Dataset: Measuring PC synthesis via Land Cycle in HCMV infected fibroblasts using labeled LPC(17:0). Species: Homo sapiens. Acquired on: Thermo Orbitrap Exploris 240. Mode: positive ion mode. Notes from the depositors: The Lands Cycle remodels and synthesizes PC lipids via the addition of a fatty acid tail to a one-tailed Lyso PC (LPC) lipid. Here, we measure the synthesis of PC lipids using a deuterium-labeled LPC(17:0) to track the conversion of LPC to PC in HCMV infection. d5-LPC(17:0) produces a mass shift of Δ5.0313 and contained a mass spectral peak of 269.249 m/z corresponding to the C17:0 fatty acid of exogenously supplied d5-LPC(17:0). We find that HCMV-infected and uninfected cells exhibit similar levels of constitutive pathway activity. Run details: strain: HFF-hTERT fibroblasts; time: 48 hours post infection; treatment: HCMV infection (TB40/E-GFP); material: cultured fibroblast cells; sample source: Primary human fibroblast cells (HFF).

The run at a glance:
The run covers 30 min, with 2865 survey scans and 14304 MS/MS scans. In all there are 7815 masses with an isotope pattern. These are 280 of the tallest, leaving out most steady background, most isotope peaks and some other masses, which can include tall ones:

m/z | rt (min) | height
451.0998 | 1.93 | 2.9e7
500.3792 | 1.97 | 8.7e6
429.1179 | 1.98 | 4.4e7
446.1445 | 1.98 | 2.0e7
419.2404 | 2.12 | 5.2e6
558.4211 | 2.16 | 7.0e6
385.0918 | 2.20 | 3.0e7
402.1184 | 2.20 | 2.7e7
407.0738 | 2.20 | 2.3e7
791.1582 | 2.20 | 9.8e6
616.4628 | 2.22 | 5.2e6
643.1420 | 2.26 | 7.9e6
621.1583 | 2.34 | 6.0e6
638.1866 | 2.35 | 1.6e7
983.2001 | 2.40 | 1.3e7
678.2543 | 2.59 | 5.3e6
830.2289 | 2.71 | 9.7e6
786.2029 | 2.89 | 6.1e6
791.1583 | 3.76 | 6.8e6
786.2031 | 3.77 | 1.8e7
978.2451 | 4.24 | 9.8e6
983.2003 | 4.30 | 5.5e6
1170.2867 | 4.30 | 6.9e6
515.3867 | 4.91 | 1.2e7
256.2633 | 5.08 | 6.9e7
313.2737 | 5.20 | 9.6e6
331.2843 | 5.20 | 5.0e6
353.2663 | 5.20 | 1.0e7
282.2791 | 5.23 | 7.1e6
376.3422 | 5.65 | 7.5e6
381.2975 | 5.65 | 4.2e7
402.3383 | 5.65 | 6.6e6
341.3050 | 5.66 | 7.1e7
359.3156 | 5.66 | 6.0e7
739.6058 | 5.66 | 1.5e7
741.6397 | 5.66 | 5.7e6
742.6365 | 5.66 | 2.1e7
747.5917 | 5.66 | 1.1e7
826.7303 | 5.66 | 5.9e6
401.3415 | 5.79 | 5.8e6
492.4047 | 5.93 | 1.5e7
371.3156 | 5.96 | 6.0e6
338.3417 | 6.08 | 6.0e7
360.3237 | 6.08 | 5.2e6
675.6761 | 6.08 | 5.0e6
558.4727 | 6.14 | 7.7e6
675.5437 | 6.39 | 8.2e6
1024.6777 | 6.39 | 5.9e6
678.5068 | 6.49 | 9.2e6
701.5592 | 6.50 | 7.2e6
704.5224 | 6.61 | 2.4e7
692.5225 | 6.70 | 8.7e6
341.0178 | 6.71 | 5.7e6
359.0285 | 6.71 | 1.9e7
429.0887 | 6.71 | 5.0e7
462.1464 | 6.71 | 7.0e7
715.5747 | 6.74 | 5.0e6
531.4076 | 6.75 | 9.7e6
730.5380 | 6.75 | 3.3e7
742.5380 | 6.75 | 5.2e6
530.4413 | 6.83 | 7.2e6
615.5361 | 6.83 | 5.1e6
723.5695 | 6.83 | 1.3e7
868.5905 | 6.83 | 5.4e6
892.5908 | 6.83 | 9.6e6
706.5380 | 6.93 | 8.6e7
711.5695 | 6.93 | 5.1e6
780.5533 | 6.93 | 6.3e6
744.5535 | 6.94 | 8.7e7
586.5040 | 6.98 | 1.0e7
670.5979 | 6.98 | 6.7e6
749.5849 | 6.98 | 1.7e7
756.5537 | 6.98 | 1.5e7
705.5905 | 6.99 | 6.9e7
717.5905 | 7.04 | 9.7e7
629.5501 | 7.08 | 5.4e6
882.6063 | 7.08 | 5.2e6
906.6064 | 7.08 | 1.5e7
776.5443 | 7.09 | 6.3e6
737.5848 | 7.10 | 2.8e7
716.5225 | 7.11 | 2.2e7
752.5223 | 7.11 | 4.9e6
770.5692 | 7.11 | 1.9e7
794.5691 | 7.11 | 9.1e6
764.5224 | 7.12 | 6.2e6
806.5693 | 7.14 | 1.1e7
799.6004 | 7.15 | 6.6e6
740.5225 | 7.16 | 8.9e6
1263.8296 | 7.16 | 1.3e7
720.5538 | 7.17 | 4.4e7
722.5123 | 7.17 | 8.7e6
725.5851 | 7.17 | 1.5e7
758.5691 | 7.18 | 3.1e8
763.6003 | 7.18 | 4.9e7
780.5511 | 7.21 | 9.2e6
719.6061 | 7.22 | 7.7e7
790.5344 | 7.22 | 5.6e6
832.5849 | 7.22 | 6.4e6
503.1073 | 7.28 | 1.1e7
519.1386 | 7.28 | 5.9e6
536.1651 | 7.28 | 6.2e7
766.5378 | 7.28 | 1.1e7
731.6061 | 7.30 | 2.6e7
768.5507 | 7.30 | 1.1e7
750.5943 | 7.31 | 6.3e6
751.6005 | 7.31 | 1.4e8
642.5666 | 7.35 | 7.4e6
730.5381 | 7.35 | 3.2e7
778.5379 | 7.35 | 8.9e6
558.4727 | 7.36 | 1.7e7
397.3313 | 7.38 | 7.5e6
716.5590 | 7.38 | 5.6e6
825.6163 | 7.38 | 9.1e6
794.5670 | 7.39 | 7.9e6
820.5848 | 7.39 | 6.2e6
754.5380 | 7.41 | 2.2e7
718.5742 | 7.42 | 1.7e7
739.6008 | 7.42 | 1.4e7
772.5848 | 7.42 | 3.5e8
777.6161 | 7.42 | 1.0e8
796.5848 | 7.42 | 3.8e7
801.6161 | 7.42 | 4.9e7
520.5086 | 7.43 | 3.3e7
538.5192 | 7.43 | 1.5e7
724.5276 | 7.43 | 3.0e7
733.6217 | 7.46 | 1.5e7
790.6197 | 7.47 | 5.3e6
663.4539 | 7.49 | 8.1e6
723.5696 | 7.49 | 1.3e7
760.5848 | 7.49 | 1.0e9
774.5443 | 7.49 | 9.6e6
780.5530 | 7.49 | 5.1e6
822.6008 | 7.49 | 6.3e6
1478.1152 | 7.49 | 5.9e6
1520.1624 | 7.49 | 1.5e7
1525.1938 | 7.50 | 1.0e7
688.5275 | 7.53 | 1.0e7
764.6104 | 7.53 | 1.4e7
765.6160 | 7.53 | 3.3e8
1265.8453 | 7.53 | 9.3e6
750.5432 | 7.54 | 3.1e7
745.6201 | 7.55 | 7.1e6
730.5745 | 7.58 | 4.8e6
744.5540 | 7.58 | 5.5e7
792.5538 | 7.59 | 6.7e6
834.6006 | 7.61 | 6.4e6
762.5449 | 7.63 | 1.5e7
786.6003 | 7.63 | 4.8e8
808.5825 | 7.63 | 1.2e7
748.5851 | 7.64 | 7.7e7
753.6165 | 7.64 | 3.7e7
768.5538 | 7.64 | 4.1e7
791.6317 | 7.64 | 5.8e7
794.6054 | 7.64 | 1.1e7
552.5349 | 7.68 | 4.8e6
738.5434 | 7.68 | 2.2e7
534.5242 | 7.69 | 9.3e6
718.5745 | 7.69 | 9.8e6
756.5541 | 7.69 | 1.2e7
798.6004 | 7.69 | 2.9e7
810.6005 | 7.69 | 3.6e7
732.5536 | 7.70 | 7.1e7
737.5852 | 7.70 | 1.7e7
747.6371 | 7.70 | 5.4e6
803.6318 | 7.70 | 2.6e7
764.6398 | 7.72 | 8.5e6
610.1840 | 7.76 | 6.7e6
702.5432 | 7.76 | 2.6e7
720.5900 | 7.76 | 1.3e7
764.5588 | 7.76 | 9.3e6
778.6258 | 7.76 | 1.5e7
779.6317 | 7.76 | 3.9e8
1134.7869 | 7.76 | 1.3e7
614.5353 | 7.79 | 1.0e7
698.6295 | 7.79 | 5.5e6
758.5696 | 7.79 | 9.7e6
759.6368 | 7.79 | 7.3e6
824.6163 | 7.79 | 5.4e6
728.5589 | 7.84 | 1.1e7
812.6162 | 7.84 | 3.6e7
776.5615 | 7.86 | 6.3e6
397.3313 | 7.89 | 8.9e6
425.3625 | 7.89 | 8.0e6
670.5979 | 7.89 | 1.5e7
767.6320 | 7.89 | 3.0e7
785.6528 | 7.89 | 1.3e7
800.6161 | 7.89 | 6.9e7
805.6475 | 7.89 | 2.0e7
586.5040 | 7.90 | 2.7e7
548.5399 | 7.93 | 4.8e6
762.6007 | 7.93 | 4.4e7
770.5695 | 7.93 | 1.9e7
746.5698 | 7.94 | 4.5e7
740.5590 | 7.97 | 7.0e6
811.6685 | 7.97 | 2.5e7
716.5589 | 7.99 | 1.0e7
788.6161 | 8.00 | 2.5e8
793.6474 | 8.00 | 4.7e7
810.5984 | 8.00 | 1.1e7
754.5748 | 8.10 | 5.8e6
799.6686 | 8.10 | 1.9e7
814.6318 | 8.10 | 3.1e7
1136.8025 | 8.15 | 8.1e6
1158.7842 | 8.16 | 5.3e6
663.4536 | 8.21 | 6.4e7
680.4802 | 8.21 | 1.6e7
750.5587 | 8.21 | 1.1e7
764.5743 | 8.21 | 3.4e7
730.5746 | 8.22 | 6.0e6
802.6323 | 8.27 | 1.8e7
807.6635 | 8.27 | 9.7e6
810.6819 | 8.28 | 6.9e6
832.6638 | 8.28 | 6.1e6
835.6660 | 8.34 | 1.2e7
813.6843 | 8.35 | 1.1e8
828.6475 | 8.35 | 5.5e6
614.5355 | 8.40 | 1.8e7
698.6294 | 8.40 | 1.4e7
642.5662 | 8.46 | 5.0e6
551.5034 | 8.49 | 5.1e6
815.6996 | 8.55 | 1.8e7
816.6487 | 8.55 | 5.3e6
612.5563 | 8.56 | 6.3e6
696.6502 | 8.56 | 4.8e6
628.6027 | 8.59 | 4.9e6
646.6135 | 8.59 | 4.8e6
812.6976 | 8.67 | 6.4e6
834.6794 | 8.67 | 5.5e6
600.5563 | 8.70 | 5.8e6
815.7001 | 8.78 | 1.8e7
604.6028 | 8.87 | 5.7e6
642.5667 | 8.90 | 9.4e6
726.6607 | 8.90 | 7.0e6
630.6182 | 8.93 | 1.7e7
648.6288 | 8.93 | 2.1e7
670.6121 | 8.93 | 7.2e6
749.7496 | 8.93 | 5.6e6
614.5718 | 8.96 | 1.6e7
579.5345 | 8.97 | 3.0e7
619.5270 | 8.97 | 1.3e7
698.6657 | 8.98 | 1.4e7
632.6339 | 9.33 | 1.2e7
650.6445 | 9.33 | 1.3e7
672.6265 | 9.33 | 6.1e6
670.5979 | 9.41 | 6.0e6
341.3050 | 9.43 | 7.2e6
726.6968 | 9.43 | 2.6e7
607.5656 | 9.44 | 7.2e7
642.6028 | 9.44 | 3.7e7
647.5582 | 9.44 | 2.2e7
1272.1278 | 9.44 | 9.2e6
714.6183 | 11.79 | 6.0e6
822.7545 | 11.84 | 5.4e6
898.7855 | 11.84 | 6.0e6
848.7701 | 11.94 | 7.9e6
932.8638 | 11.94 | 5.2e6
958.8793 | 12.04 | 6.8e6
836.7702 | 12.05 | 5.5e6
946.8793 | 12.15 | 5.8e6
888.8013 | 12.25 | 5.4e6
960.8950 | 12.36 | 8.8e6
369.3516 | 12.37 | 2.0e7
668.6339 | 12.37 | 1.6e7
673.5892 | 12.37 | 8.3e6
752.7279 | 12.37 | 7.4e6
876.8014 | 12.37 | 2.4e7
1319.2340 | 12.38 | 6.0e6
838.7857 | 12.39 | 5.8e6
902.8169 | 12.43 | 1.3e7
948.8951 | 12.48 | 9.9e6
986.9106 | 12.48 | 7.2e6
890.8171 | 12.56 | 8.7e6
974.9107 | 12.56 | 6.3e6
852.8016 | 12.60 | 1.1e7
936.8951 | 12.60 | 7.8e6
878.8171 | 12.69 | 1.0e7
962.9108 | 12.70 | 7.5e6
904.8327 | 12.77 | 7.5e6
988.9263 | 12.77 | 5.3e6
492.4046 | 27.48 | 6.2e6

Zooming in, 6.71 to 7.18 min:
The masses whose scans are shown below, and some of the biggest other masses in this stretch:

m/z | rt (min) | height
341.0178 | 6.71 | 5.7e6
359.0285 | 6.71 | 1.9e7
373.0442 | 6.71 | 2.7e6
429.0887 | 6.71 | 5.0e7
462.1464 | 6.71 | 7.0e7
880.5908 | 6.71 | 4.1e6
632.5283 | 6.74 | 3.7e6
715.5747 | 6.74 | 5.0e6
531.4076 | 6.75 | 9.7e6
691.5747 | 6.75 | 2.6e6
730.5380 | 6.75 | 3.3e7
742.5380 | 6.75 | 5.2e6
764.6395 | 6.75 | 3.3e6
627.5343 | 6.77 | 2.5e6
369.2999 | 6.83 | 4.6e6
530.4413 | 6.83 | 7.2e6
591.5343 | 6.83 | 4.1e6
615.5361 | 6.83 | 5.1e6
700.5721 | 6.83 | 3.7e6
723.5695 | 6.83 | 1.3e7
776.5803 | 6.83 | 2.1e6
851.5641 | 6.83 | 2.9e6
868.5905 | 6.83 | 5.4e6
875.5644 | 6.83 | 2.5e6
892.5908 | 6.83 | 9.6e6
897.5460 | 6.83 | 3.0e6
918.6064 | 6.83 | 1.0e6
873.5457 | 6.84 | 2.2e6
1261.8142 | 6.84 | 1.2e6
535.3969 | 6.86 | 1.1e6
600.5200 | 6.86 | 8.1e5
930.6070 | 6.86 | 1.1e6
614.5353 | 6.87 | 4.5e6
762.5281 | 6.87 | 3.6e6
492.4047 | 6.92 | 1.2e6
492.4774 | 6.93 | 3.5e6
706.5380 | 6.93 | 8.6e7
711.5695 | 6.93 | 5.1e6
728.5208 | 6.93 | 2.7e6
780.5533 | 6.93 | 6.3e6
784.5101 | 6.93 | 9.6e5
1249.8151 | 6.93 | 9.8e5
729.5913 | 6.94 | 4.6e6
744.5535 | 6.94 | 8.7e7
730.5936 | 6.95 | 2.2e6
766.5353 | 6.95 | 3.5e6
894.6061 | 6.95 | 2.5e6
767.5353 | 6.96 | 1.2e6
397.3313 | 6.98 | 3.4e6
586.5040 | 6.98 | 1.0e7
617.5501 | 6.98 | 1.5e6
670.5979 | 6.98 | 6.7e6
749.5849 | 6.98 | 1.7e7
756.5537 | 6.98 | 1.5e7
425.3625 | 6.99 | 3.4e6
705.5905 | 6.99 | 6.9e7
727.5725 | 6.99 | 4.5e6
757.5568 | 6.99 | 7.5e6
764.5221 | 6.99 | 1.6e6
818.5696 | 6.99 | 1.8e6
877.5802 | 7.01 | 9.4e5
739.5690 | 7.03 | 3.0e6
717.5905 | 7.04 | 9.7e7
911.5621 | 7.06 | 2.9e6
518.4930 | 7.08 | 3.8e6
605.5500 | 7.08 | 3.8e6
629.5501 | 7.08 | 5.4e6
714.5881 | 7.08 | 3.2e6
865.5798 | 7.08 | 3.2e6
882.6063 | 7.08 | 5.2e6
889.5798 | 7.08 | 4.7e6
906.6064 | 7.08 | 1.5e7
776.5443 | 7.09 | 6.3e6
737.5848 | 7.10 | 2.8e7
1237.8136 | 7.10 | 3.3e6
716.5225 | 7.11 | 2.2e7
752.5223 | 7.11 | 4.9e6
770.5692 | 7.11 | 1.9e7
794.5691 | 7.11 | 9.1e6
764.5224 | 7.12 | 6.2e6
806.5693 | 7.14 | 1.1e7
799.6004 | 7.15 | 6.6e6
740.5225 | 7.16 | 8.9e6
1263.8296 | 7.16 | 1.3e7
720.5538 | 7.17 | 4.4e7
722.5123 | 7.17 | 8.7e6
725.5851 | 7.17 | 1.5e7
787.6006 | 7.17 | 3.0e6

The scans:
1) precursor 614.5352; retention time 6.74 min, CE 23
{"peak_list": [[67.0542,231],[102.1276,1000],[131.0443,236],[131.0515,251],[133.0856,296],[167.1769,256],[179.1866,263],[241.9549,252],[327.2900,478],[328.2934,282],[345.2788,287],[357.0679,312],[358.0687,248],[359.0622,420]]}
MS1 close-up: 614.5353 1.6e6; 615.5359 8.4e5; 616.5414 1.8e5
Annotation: Ion formula C36H72NO6+; adduct and structure open. A better scan would help confirm this.

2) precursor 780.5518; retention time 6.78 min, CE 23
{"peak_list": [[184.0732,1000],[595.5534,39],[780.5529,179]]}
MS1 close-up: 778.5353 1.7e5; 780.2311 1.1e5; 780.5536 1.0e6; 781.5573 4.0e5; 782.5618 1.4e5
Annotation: C44H79NO8P+; most likely C44H78NO8P as [M+H]+. No structure assigned. Confidence 0.80.
Peak assignments: 184.0732 = C5H15NO4P+; 780.5529 = C44H79NO8P+ (precursor)

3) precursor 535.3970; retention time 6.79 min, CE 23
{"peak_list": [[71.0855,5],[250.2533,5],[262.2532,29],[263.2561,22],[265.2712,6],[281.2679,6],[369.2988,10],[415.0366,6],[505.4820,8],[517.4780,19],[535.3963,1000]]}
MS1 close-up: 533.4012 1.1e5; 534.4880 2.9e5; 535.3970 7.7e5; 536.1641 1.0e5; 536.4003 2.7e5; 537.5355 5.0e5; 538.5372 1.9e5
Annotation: Tentative composition C30H56NaO6+.

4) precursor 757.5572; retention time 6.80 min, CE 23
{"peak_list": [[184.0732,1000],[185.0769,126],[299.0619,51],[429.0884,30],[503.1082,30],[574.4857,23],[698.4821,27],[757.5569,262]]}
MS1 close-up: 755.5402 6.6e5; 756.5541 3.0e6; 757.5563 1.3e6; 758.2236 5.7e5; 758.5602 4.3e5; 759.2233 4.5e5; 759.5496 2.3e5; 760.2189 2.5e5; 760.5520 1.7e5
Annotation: Probably PC 34:3, C42H78NO8P, as [M+H]+. What was isolated is the M+1 isotope of that ion. Confidence 0.89.

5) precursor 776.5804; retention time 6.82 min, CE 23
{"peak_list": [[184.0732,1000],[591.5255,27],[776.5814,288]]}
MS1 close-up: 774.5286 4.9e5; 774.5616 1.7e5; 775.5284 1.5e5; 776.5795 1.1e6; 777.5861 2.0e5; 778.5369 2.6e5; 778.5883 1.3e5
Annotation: Probably PC 34:1;O, C42H82NO9P, as [M+H]+. Confidence 0.74.
Peak assignments: 184.0732 = C5H15NO4P+; 776.5814 = C42H83NO9P+ (precursor)

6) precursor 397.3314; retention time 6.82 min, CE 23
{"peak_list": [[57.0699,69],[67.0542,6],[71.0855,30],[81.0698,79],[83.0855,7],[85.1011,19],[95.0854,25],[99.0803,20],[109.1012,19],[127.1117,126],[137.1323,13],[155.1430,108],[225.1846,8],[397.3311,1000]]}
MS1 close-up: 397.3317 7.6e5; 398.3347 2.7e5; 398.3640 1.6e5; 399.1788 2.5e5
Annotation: Ion formula C24H45O4+; adduct and structure open. Confidence 0.99. Likely class: Fatty Acyls. May be an in-source fragment.
Peak assignments: 57.0699 = C4H9+; 67.0542 = C5H7+; 71.0855 = C5H11+; 81.0698 = C6H9+; 83.0855 = C6H11+; 85.1011 = C6H13+; 95.0854 = C7H11+; 99.0803 = C6H11O+; 109.1012 = C8H13+; 127.1117 = C8H15O+; 137.1323 = C10H17+; 155.1430 = C10H19O+; 225.1846 = C14H25O2+; 397.3311 = C24H45O4+ (precursor)

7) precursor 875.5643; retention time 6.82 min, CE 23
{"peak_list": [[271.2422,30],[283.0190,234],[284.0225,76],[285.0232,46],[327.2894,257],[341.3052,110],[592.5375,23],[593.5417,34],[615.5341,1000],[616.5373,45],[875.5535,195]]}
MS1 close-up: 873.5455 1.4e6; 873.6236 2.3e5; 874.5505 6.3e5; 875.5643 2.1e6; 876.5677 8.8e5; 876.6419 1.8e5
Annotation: C46H84O13P+; most likely C46H83O13P as [M+H]+. No structure assigned. Confidence 0.86.
Peak assignments: 327.2894 = C20H39O3+; 341.3052 = C21H41O3+; 615.5341 = C40H71O4+

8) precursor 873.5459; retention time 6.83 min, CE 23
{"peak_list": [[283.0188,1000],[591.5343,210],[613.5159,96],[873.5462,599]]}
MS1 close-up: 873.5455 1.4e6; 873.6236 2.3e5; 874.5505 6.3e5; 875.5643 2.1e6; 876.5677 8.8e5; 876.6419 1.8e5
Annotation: C44H83NaO13P+; most likely C44H83O13P as [M+Na]+. No structure assigned. Confidence 0.89. Likely class: Glycerophospholipids.
Peak assignments: 283.0188 = C6H13NaO9P+; 591.5343 = C38H71O4+; 613.5159 = C38H70NaO4+; 873.5462 = C44H83NaO13P+ (precursor)

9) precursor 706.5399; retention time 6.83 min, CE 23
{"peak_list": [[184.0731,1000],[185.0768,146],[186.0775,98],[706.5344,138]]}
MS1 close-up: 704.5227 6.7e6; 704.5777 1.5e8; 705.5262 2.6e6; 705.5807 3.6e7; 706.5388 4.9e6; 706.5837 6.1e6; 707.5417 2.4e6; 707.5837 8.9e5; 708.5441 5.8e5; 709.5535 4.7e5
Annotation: C38H77NO8P+; most likely C38H76NO8P as [M+H]+. No structure assigned. Confidence 0.97. Likely class: Glycerophospholipids.
Peak assignments: 184.0731 = C5H15NO4P+; 706.5344 = C38H77NO8P+ (precursor)

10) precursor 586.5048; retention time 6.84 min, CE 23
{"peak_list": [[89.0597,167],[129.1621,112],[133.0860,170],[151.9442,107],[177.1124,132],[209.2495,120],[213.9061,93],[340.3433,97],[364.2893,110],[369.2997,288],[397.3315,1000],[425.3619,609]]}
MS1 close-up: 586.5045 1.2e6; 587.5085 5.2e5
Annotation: Tentative composition C34H68NO6+.
Peak assignments: 369.2997 = C22H41O4+; 397.3315 = C24H45O4+; 425.3619 = C26H49O4+

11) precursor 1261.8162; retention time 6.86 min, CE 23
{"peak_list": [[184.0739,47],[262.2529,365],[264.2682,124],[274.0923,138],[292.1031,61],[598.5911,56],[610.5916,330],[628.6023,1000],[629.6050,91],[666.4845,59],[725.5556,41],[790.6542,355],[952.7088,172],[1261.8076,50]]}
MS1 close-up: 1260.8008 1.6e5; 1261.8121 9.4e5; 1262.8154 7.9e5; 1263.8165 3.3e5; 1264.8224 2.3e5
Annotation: Ion formula C65H117N2O21+; adduct and structure open. Some main peaks are unassigned, so the spectrum may be mixed.

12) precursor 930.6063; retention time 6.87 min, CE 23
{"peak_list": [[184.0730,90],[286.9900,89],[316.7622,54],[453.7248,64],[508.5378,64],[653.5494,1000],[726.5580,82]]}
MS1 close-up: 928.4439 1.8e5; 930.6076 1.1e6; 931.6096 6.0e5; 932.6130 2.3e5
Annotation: Level 3: PI 40:5 | C49H85O13P | [M+NH4]+.

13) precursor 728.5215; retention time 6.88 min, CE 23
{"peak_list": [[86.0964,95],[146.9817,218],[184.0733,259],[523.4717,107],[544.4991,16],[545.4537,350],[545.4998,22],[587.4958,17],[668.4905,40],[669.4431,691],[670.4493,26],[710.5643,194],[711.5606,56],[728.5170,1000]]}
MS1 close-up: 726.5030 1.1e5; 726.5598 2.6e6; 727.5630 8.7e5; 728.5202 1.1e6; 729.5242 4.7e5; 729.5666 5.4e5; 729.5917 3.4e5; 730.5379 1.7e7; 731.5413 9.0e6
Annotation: Elutes with scan 9, and the two masses fit one molecule, C38H76NO8P, as [M+H]+ there and [M+Na]+ here. The ion is then C38H76NNaO8P+.
Peak assignments: 86.0964 = C5H12N+; 146.9817 = C2H5NaO4P+; 523.4717 = C33H63O4+; 545.4537 = C33H62NaO4+; 728.5170 = C38H76NNaO8P+ (precursor)

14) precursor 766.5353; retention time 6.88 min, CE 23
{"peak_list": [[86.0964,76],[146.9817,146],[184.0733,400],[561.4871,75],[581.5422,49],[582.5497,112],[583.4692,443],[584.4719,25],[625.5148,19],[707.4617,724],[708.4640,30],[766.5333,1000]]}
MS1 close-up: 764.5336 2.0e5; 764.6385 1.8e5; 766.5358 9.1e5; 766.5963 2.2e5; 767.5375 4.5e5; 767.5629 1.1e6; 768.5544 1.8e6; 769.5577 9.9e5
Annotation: Ion formula C41H78NNaO8P+; adduct and structure open. Confidence 0.98. Likely class: Glycerophospholipids.
Peak assignments: 86.0964 = C5H12N+; 146.9817 = C2H5NaO4P+; 561.4871 = C36H65O4+; 707.4617 = C38H69NaO8P+; 766.5333 = C41H78NNaO8P+ (precursor)

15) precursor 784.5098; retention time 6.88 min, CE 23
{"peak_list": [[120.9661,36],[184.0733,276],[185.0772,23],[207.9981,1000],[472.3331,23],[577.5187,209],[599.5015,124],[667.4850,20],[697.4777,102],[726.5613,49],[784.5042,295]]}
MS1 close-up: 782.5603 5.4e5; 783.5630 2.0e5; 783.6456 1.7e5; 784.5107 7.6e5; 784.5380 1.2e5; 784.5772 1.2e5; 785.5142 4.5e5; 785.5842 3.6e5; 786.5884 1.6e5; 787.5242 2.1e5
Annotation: C40H76NNaO10P+; most likely C40H76NO10P as [M+Na]+. No structure assigned. Confidence 0.78. Likely class: Glycerophospholipids.
Peak assignments: 207.9981 = C3H8NNaO6P+; 577.5187 = C37H69O4+; 697.4777 = C37H71NaO8P+; 784.5042 = C40H76NNaO10P+ (precursor)

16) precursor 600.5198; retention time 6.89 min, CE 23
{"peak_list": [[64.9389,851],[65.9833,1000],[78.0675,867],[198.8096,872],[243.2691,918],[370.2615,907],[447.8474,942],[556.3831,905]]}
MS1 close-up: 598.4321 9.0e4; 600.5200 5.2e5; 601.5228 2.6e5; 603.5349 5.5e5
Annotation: Tentative composition C35H70NO6+. A better scan would help confirm this. Some main peaks are unassigned, so the spectrum may be mixed.

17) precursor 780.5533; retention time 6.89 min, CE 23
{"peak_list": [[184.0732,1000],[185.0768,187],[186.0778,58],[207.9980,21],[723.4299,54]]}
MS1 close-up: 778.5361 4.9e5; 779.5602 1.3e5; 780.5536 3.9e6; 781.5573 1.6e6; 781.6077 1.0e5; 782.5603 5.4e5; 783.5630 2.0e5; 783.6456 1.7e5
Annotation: PC 36:5, C44H78NO8P, [M+H]+; phosphatidylcholine by its class-specific fragments. Sum composition; the individual chains are not resolved.
Peak assignments: 184.0732 = C5H15NO4P+

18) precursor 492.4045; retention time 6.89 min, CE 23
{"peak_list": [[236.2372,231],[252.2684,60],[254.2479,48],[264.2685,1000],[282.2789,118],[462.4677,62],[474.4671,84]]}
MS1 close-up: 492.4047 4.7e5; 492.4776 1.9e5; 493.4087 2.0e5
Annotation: Tentative composition C30H54NO4+. Confidence 0.57.
Peak assignments: 236.2372 = C16H30N+; 252.2684 = C17H34N+; 254.2479 = C16H32NO+; 264.2685 = C18H34N+; 282.2789 = C18H36NO+

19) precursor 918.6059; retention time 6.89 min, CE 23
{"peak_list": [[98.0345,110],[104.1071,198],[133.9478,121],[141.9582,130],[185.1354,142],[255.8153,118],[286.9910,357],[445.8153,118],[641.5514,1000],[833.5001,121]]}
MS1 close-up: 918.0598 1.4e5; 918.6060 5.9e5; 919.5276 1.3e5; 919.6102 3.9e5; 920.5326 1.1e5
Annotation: Level 4: C48H89NO13P+.
Peak assignments: 104.1071 = C5H14NO+; 286.9910 = C9H5NO10+•; 641.5514 = C42H73O4+

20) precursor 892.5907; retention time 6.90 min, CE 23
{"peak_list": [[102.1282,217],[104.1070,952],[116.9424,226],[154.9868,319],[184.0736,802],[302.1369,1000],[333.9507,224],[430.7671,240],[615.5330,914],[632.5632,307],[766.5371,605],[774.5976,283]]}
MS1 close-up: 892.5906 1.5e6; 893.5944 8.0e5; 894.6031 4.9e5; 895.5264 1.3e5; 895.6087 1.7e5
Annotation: Ion formula C46H87NO13P+; adduct and structure open. Confidence 0.93. Likely class: Glycerophospholipids. This ion alone may not settle the call.
Peak assignments: 102.1282 = C6H16N+; 104.1070 = C5H14NO+; 184.0736 = C5H15NO4P+; 302.1369 = C10H25NO7P+; 615.5330 = C40H71O4+; 766.5371 = C43H77NO8P+

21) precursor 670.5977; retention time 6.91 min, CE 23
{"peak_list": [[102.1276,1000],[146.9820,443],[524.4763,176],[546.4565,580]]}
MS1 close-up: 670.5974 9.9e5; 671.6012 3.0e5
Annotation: Tentative composition C40H80NO6+. A better scan would help confirm this.

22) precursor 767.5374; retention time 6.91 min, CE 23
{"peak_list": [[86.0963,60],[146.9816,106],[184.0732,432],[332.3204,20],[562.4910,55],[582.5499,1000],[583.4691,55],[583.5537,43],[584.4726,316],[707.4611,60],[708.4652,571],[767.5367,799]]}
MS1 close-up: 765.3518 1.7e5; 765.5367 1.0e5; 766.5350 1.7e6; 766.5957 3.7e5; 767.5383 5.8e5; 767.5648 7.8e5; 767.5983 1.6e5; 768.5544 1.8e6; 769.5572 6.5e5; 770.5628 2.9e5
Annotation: Tentative composition C41H78NNaO8P+. The spectrum may be mixed.

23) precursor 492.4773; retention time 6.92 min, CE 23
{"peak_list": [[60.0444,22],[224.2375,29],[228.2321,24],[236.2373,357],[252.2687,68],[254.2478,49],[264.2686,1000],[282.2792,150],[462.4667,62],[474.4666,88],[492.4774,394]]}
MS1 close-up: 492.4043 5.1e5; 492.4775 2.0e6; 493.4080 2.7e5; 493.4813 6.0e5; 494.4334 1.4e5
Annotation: [M+H-H2O]+ of Cer 32:1;O2, C32H63NO3 (rule-based lipid annotation). Only the total of carbons and double bonds is known.
Peak assignments: 236.2373 = C16H30N+; 252.2687 = C17H34N+; 254.2478 = C16H32NO+; 264.2686 = C18H34N+; 282.2792 = C18H36NO+; 462.4667 = C31H60NO+; 474.4666 = C32H60NO+; 492.4774 = C32H62NO2+ (precursor)

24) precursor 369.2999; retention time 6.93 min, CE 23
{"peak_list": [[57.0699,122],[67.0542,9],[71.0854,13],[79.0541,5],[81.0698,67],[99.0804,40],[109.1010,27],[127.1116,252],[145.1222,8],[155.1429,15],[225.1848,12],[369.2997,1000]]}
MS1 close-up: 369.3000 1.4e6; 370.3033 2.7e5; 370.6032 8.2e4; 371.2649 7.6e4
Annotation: Ion formula C22H41O4+; adduct and structure open. Confidence 1.00. Likely class: Fatty Acyls. May be an in-source fragment.
Peak assignments: 57.0699 = C4H9+; 71.0854 = C5H11+; 81.0698 = C6H9+; 99.0804 = C6H11O+; 109.1010 = C8H13+; 127.1116 = C8H15O+; 155.1429 = C10H19O+; 225.1848 = C14H25O2+; 369.2997 = C22H41O4+ (precursor)

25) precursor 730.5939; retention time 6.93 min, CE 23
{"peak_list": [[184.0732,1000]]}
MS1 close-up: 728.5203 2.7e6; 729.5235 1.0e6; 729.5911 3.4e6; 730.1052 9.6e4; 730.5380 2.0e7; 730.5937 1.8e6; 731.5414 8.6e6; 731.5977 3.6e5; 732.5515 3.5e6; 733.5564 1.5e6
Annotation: Lipid SM 36:2;O2 (C41H81N2O6P, [M+H]+); chains and positions are not fixed. What was isolated is the M+1 isotope of that ion. Confidence 0.93. The spectrum may be mixed.

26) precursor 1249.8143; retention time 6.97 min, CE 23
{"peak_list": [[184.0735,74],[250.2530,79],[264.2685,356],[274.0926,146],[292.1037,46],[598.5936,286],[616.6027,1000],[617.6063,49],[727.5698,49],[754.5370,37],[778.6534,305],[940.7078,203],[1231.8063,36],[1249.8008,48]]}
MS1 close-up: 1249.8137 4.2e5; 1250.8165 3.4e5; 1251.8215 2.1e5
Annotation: Ion formula C64H117N2O21+; adduct and structure open. Some main peaks are unassigned, so the spectrum may be mixed.

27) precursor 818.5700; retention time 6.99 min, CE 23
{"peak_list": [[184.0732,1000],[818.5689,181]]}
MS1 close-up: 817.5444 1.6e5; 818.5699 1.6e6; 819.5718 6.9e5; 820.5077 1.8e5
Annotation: Ion formula C47H81NO8P+; adduct and structure open. Confidence 0.91. Likely class: Glycerophospholipids. A better scan would help confirm this.
Peak assignments: 184.0732 = C5H15NO4P+; 818.5689 = C47H81NO8P+ (precursor)

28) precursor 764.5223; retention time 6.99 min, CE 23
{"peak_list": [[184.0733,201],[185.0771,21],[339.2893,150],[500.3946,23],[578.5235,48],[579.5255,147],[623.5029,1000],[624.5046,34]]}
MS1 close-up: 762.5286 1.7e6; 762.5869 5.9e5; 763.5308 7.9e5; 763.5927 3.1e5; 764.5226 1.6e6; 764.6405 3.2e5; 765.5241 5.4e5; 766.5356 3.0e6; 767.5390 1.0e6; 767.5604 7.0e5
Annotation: Ion formula C43H75NO8P+; adduct and structure open. Confidence 0.98. Likely class: Glycerophospholipids.
Peak assignments: 184.0733 = C5H15NO4P+; 339.2893 = C21H39O3+; 623.5029 = C41H67O4+

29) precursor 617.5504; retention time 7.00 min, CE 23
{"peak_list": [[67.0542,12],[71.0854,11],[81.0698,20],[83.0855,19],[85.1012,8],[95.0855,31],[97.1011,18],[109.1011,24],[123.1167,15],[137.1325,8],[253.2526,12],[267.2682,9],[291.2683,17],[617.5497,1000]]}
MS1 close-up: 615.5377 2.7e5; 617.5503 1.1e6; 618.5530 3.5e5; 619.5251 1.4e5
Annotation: Ion formula C40H73O4+; adduct and structure open. Confidence 0.97. Likely class: Glycerolipids.
Peak assignments: 67.0542 = C5H7+; 71.0854 = C5H11+; 81.0698 = C6H9+; 83.0855 = C6H11+; 85.1012 = C6H13+; 95.0855 = C7H11+; 97.1011 = C7H13+; 109.1011 = C8H13+; 123.1167 = C9H15+; 137.1325 = C10H17+; 253.2526 = C17H33O+; 267.2682 = C18H35O+; 291.2683 = C20H35O+; 617.5497 = C40H73O4+ (precursor)

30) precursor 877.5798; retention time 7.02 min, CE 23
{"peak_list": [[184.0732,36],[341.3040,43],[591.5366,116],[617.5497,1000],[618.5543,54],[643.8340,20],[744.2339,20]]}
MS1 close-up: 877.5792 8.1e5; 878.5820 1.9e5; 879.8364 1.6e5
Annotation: Lipid PI 37:2 (C46H85O13P, [M+H]+); chains and positions are not fixed. Confidence 0.96.
Peak assignments: 341.3040 = C21H41O3+; 617.5497 = C40H73O4+

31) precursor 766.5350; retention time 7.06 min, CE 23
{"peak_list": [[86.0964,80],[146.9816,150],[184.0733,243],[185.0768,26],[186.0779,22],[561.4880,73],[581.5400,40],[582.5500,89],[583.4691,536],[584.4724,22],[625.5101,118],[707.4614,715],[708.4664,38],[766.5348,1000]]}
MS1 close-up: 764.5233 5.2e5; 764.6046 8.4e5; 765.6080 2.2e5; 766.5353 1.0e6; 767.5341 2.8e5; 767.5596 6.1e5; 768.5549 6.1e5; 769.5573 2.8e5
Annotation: Ion formula C41H78NNaO8P+; adduct and structure open. Confidence 0.98.
Peak assignments: 86.0964 = C5H12N+; 146.9816 = C2H5NaO4P+; 561.4880 = C36H65O4+; 707.4614 = C38H69NaO8P+; 766.5348 = C41H78NNaO8P+ (precursor)

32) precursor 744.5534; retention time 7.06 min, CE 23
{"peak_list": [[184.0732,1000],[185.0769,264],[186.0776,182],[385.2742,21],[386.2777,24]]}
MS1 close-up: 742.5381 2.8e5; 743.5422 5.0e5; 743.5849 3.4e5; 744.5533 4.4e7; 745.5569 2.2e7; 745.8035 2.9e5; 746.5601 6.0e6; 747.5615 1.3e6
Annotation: Ion formula C41H79NO8P+; adduct and structure open. Confidence 1.00. Likely class: Glycerophospholipids.
Peak assignments: 184.0732 = C5H15NO4P+

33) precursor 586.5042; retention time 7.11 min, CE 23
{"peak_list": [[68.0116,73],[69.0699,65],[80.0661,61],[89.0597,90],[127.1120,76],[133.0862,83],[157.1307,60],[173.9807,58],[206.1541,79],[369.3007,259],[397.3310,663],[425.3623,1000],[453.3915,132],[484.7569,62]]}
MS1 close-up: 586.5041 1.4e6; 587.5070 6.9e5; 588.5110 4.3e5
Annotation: C34H68NO6+; most likely C34H64O6 as [M+NH4]+. No structure assigned. Confidence 0.97.
Peak assignments: 69.0699 = C5H9+; 127.1120 = C8H15O+; 206.1541 = C13H20NO+; 369.3007 = C22H41O4+; 397.3310 = C24H45O4+; 425.3623 = C26H49O4+

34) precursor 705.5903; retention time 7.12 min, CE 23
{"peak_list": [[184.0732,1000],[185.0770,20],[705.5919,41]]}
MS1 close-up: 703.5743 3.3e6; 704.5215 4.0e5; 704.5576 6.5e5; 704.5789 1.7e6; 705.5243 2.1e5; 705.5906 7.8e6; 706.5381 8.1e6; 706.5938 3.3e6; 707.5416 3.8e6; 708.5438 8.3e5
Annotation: Ion formula C39H82N2O6P+; adduct and structure open. Confidence 1.00. Likely class: Sphingolipids.
Peak assignments: 184.0732 = C5H15NO4P+; 705.5919 = C39H82N2O6P+ (precursor)

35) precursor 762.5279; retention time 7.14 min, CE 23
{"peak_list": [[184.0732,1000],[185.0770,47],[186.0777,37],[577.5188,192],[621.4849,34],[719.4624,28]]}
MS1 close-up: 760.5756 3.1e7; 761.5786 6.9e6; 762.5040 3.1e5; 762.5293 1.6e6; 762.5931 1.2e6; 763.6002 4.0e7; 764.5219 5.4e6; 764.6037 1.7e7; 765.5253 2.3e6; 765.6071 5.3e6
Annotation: This mass peaks at the same time as that of scan 15, and together they fit one molecule, C40H76NO10P, as [M+Na]+ there and [M+H]+ here. The ion is then C40H77NO10P+.
Peak assignments: 184.0732 = C5H15NO4P+; 577.5188 = C37H69O4+

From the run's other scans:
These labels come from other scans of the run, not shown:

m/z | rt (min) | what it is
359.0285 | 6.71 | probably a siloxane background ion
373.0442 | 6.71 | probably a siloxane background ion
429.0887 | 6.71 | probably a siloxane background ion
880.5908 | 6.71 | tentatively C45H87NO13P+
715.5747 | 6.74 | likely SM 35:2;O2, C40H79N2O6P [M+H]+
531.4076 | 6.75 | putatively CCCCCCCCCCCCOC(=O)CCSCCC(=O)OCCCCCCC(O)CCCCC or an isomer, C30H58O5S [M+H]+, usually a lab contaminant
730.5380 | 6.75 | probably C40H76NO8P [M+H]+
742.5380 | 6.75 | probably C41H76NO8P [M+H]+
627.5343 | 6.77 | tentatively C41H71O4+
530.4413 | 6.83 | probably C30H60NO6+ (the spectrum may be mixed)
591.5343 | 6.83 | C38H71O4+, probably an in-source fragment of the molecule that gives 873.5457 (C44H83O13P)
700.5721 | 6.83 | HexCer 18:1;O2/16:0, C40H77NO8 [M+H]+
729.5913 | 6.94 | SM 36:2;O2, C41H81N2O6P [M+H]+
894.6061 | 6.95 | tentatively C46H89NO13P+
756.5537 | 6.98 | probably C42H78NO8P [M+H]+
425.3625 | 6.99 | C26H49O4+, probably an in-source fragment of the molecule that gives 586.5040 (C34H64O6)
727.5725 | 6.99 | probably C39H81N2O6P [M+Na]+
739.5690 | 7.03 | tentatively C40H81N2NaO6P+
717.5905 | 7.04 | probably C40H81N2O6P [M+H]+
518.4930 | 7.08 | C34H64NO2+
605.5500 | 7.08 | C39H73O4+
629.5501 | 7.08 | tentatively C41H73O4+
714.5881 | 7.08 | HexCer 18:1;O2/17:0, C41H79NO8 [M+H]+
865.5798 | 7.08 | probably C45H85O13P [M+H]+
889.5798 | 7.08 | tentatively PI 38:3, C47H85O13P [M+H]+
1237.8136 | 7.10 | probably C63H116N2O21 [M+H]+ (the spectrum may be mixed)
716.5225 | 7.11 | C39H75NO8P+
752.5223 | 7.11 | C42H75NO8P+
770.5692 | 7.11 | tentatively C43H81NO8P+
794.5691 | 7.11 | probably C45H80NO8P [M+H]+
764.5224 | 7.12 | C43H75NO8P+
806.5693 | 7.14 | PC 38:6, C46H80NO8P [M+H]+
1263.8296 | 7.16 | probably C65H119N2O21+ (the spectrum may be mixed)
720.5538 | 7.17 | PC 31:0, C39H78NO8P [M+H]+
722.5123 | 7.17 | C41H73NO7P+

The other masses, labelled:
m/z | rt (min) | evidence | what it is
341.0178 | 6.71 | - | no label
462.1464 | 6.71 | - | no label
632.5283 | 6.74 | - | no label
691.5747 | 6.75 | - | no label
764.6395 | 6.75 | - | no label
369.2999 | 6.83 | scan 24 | C22H41O4+
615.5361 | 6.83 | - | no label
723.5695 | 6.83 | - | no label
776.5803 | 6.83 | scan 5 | likely PC 34:1;O, C42H82NO9P [M+H]+
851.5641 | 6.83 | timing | probably [M+H]+ of the molecule that gives 873.5457 (C44H83O13P)
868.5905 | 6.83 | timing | probably [M+NH4]+ of the molecule that gives 873.5457 (C44H83O13P)
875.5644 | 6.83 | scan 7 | probably C46H83O13P [M+H]+
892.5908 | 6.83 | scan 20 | probably C46H87NO13P+
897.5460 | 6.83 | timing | probably [M+Na]+ of the molecule that gives 875.5644 (C46H83O13P)
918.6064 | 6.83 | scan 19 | C48H89NO13P+
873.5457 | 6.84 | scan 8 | probably C44H83O13P [M+Na]+
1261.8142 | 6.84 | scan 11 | probably C65H117N2O21+ (the spectrum may be mixed)
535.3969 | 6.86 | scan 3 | tentatively C30H56NaO6+
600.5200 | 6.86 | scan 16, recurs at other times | tentatively C35H70NO6+ (the spectrum may be mixed) (perhaps background, or a peak's tail)
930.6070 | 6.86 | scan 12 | PI 40:5, C49H85O13P [M+NH4]+
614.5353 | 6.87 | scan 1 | probably C36H72NO6+
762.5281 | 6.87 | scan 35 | probably C40H76NO10P [M+H]+
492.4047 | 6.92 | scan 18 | tentatively C30H54NO4+
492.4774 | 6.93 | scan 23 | Cer 32:1;O2, C32H63NO3 [M+H-H2O]+
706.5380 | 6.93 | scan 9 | probably C38H76NO8P [M+H]+
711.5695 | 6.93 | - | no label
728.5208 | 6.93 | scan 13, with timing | probably [M+Na]+ of the molecule that gives 706.5380 (C38H76NO8P)
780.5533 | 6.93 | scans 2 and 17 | PC 36:5, C44H78NO8P [M+H]+
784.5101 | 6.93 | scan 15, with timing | probably [M+Na]+ of the molecule that gives 762.5281 (C40H76NO10P)
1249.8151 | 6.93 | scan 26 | probably C64H117N2O21+ (the spectrum may be mixed)
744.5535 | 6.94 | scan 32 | C41H79NO8P+
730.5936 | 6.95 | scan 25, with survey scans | probably an isotope peak of 729.5913
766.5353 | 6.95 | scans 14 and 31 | C41H78NNaO8P+
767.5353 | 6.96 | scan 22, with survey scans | probably an isotope peak of 766.5353
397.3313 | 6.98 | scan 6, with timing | C24H45O4+, probably an in-source fragment of the molecule that gives 586.5040 (C34H64O6)
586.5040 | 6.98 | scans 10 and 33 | probably C34H64O6 [M+NH4]+
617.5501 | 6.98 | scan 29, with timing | C40H73O4+, probably an in-source fragment of the molecule that gives 877.5802 (PI 37:2)
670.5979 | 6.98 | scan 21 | tentatively C40H80NO6+
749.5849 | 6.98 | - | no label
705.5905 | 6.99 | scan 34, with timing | probably [M+H]+ of the molecule that gives 727.5725 (C39H81N2O6P)
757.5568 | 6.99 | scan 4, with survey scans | probably an isotope peak of 756.5537
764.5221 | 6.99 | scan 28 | C43H75NO8P+
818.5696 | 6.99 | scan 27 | probably C47H81NO8P+
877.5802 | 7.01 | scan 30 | PI 37:2, C46H85O13P [M+H]+
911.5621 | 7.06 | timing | probably [M+Na]+ of the molecule that gives 889.5798 (tentatively PI 38:3)
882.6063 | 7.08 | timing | probably [M+NH4]+ of the molecule that gives 865.5798 (C45H85O13P)
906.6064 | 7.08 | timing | probably [M+NH4]+ of the molecule that gives 889.5798 (tentatively PI 38:3)
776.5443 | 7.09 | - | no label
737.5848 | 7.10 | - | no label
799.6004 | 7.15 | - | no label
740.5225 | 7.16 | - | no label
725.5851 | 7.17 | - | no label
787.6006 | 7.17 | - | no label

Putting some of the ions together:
- At 6.83 min, 2 masses probably come from one molecule, C46H83O13P: 875.5644 [M+H]+ and 897.5460 [M+Na]+.
- At 6.84 min, 4 masses probably come from one molecule, C44H83O13P: 873.5457 [M+Na]+, 851.5641 [M+H]+, 868.5905 [M+NH4]+ and 591.5343 fragment.
- At 6.87 min, 2 masses probably come from one molecule, C40H76NO10P: 762.5281 [M+H]+ and 784.5101 [M+Na]+.
- At 6.93 min, 2 masses probably come from one molecule, C38H76NO8P: 706.5380 [M+H]+ and 728.5208 [M+Na]+.
- At 6.98 min, 3 masses probably come from one molecule, C34H64O6: 586.5040 [M+NH4]+, 397.3313 fragment and 425.3625 fragment.
- At 6.99 min, 2 masses probably come from one molecule, C39H81N2O6P: 727.5725 [M+Na]+ and 705.5905 [M+H]+.
- At 7.01 min, 2 masses probably come from one molecule, PI 37:2 (C46H85O13P): 877.5802 [M+H]+ and 617.5501 fragment.
- At 7.08 min, 3 masses probably come from one molecule, tentatively PI 38:3 (C47H85O13P): 889.5798 [M+H]+, 911.5621 [M+Na]+ and 906.6064 [M+NH4]+.
- At 7.08 min, 2 masses probably come from one molecule, C45H85O13P: 865.5798 [M+H]+ and 882.6063 [M+NH4]+.